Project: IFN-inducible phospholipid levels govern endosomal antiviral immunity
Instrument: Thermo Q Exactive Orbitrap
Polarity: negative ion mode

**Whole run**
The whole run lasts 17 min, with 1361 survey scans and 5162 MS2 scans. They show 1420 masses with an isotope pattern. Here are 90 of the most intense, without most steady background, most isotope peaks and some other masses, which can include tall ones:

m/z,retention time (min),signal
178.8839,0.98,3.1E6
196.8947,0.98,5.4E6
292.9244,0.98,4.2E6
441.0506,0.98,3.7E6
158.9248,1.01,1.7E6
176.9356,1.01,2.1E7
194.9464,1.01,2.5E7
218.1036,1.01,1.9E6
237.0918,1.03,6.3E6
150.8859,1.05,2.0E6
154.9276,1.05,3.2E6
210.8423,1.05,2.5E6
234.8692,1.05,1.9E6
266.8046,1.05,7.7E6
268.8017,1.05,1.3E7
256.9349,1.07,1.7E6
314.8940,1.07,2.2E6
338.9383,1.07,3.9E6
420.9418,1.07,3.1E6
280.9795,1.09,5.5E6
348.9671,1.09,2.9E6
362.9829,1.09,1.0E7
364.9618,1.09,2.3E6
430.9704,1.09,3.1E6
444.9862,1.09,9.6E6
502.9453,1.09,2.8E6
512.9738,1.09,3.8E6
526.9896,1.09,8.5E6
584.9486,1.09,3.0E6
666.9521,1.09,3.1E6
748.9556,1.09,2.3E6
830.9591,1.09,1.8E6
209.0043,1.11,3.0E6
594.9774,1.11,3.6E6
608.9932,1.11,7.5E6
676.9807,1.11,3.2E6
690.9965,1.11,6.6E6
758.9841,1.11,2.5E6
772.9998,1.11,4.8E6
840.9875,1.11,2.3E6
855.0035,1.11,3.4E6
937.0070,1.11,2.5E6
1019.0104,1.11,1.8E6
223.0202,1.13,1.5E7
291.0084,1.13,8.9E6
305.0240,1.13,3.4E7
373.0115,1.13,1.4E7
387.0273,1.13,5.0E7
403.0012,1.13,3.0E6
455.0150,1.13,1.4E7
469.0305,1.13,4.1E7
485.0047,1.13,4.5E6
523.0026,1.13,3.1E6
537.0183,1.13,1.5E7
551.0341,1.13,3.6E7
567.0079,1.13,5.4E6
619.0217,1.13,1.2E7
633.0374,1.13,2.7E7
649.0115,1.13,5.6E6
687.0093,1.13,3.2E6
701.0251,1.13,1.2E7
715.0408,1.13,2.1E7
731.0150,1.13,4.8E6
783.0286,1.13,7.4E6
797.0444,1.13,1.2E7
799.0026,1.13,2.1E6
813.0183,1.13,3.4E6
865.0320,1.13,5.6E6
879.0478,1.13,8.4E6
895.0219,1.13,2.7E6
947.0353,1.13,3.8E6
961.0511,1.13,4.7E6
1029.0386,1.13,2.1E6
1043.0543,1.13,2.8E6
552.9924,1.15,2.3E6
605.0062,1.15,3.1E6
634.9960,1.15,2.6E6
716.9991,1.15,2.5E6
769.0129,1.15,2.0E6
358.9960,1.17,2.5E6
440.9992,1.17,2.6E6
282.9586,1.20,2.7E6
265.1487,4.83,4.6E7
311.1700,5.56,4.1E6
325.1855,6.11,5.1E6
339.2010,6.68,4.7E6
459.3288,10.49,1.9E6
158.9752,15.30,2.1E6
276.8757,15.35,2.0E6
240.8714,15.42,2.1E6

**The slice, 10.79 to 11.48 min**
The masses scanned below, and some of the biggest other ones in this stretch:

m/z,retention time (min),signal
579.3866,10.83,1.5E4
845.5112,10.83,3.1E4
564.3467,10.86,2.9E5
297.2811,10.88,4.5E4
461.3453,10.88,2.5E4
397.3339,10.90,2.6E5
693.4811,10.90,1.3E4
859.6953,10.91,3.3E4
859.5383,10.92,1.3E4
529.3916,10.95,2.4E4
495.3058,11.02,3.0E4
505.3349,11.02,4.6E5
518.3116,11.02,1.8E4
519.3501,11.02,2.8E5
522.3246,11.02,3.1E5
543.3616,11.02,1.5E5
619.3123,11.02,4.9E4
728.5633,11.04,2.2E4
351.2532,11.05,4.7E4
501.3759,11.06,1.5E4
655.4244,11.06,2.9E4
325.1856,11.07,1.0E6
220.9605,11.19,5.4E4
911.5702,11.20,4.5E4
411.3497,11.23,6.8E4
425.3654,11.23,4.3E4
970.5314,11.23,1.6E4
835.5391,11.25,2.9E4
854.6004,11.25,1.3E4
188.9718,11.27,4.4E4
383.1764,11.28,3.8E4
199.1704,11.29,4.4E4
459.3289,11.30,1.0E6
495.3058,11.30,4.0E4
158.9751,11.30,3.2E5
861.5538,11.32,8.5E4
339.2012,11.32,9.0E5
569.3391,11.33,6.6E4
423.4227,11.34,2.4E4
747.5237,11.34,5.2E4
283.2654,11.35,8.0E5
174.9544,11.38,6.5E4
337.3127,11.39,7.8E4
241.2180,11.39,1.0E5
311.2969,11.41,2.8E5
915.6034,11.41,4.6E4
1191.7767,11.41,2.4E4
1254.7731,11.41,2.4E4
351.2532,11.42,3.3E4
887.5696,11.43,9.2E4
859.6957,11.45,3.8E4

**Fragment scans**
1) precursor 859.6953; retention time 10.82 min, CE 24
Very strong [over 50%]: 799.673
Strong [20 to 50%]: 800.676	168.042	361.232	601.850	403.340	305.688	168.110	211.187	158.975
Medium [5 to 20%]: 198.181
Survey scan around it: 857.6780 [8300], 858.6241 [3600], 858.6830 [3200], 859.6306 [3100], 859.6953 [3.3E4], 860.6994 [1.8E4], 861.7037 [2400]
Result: Assigned ions: 403.340 C30H43-, 168.042 C4H11NO4P-. Lipid: SM 42:1;O2 (C47H95N2O6P, [M+HCOO]-).

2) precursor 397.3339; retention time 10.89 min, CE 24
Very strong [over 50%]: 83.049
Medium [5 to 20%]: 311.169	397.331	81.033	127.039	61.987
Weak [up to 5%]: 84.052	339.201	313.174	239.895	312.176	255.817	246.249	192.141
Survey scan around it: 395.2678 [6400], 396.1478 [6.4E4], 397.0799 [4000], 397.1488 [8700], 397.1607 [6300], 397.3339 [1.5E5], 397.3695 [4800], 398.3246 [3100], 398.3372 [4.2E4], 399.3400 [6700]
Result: Fragment formulas: 127.039 C6H7O3-, 83.049 C5H7O-. Likely formula C24H46O4 ([M-H]-, ion C24H45O4-). Likely class: Fatty Acyls.
Candidates for C24H46O4 [M-H]-, with the chance of each:
- 6-octadecoxy-6-oxohexanoic acid, CCCCCCCCCCCCCCCCCCOC(=O)CCCCC(=O)O: 10%
- 6-(16-methylheptadecoxy)-6-oxohexanoic acid, CC(C)CCCCCCCCCCCCCCCOC(=O)CCCCC(=O)O: 6%
- 6-(2-hexyldodecoxy)-6-oxohexanoic acid, CCCCCCCCCCC(CCCCCC)COC(=O)CCCCC(=O)O: 3%
- CC(CCC(COC(=O)CCCCC(=O)O)C(C)CC(C)(C)C)CC(C)(C)C: 3%
- other: 78%

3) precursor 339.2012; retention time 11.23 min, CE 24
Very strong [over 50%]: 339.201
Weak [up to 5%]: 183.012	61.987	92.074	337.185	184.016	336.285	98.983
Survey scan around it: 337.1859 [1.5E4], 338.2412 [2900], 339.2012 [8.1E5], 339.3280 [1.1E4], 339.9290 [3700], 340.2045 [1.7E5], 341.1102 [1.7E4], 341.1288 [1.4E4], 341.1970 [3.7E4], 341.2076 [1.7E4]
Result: Ion formula probably C19H31O3S-.

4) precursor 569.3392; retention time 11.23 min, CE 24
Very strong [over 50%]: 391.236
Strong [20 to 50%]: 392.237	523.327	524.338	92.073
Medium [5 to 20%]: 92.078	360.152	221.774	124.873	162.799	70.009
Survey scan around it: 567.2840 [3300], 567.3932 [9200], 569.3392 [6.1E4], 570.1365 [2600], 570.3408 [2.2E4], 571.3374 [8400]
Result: Formula candidates: C36H45N2O4- 0.08.

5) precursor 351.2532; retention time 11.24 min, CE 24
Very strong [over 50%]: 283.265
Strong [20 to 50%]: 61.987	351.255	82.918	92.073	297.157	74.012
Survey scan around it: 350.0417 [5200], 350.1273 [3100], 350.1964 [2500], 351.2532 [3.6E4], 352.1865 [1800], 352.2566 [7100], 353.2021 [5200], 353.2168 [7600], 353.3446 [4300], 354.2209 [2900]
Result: Ion formula probably C19H36NaO4-. This ion alone may not settle the call. Some main peaks are unassigned, so the spectrum may be mixed.

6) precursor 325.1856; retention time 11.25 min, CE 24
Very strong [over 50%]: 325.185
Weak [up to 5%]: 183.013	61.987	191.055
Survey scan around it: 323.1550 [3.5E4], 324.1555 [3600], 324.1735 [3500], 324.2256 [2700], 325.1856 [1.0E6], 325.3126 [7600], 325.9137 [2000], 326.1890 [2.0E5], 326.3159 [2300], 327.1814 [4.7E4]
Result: The ion is C18H29O3S-. A better scan would help confirm this.

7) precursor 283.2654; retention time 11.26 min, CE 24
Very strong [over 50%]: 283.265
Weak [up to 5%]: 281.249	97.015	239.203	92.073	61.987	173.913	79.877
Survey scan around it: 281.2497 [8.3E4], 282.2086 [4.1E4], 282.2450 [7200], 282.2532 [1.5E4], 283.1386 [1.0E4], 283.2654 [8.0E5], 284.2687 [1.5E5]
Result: The ion is C18H35O2-.

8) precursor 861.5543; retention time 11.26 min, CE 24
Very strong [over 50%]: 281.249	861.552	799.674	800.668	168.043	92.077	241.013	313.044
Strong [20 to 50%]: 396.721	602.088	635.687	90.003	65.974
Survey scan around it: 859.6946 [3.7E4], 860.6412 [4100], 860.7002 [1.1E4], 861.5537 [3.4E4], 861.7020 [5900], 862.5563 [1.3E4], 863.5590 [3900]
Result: phosphatidylinositol; PI 18:1_18:1; C45H83O13P; [M-H]-.

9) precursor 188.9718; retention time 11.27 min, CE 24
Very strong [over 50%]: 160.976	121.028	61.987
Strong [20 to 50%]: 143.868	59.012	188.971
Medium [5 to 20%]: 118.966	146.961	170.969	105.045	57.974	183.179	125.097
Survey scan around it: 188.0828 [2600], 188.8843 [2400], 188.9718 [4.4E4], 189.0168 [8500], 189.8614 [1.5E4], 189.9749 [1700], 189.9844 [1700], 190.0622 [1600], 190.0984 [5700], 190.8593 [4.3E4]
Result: Neutral losses: CO to 160.976, C2H2O to 146.961.

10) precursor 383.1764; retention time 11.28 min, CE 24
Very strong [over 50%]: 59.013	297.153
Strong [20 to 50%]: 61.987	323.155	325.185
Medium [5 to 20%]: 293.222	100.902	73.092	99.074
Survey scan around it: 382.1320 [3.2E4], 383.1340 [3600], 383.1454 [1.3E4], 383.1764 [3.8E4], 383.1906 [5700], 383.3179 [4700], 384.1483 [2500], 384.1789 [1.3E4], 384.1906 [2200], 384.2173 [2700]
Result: Neutral losses: C2H4O2 to 323.155.

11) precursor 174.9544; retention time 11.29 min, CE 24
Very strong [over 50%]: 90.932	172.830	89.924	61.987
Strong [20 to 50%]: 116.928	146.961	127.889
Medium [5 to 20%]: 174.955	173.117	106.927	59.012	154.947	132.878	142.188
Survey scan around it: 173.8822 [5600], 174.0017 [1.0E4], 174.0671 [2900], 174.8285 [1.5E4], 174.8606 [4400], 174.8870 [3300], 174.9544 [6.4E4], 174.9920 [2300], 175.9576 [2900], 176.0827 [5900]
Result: Reads as inorganic or metal-containing ion.

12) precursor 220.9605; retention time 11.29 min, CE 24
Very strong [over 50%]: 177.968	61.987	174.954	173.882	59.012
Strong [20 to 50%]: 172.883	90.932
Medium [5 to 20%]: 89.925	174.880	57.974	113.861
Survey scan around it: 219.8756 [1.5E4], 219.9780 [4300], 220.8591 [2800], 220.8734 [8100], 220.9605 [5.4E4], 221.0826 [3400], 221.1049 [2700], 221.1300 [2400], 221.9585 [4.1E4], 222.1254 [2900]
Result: Reads as inorganic or metal-containing ion.

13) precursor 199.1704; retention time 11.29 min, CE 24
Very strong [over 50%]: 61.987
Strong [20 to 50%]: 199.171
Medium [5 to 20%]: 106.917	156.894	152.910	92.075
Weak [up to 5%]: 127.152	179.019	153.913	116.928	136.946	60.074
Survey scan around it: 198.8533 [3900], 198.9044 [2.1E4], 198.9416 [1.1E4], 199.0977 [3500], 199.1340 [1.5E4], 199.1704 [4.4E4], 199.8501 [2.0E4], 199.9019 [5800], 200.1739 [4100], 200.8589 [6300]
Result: Reads as inorganic or metal-containing ion. The spectrum may be mixed.

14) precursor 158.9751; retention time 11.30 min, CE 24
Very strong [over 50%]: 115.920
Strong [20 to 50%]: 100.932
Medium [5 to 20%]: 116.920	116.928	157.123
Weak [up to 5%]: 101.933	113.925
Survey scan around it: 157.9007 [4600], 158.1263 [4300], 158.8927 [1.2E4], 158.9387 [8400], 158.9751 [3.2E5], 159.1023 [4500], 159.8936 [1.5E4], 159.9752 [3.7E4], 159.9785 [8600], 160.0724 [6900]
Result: Reads as inorganic or metal-containing ion.

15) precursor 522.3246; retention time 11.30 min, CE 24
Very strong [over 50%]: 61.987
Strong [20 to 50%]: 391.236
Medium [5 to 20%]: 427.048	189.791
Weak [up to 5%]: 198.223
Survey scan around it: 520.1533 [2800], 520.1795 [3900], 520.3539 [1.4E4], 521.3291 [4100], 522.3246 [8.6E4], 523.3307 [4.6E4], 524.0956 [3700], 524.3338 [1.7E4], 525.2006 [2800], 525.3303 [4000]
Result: Formula candidates: C32H44NO5- 0.24; C25H48NO10- 0.22.

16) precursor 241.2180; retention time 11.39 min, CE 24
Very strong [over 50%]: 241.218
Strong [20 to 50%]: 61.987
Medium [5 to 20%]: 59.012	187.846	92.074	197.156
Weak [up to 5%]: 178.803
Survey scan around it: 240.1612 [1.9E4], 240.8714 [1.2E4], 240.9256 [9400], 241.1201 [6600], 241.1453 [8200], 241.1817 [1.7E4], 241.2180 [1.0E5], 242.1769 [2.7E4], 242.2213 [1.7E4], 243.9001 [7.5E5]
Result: Ion formula probably C15H29O2-. Possibly formed in the source.

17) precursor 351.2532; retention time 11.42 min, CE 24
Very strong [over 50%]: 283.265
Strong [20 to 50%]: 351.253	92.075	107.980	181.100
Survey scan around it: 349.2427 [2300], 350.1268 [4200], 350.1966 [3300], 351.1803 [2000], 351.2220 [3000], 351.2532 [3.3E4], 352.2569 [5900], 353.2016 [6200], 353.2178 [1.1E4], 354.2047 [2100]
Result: Ion formula probably C21H35O4-.

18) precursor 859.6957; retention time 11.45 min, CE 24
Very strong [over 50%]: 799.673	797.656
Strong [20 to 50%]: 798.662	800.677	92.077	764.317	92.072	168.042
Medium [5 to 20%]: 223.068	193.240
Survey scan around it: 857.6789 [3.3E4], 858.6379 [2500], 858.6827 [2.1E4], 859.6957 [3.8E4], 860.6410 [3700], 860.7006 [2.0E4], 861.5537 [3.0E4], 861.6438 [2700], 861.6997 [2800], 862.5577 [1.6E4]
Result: Fragments: 797.656 C46H90N2O6P-, 92.072 C3H10NO2-. sphingomyelin; SM 42:1;O2; C47H95N2O6P; [M+HCOO]-.

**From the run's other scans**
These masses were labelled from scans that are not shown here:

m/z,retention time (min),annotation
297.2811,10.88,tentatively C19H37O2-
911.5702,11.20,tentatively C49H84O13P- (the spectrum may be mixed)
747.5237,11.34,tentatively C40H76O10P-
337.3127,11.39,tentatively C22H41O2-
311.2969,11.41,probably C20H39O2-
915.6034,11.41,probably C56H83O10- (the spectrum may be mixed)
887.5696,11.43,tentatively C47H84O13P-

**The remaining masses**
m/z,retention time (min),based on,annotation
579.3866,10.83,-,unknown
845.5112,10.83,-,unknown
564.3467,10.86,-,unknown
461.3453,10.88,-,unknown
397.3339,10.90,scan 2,probably C24H46O4 [M-H]-
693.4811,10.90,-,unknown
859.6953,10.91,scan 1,"SM 42:1;O2, C47H95N2O6P [M+HCOO]-"
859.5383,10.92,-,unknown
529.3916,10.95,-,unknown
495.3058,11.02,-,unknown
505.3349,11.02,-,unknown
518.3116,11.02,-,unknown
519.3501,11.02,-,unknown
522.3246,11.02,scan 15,unknown
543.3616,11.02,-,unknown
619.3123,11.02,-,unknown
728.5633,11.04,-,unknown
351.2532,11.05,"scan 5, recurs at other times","tentatively C19H36NaO4- (the spectrum may be mixed) (perhaps background, or a peak's tail)"
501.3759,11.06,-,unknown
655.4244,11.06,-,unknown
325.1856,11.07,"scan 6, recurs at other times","probably C18H29O3S- (perhaps background, or a peak's tail)"
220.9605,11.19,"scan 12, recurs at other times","probably an inorganic or metal-containing ion (perhaps background, or a peak's tail)"
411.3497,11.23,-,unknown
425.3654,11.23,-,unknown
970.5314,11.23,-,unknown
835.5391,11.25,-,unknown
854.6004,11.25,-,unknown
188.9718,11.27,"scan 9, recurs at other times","unknown (perhaps background, or a peak's tail)"
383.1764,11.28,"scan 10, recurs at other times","unknown (perhaps background, or a peak's tail)"
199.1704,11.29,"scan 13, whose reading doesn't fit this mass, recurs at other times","unknown (perhaps background, or a peak's tail)"
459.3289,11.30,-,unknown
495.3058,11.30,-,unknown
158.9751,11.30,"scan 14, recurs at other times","probably an inorganic or metal-containing ion (perhaps background, or a peak's tail)"
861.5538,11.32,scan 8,"PI 18:1_18:1, C45H83O13P [M-H]-"
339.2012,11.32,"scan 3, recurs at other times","tentatively C19H31O3S- (perhaps background, or a peak's tail)"
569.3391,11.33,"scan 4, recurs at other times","unknown (perhaps background, or a peak's tail)"
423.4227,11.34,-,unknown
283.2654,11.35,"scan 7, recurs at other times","probably C18H35O2- (perhaps background, or a peak's tail)"
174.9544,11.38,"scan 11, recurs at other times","probably an inorganic or metal-containing ion (perhaps background, or a peak's tail)"
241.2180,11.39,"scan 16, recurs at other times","tentatively C15H29O2- (perhaps background, or a peak's tail)"
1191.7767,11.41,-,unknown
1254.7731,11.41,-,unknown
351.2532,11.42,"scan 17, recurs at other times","tentatively C21H35O4- (perhaps background, or a peak's tail)"
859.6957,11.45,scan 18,"SM 42:1;O2, C47H95N2O6P [M+HCOO]-"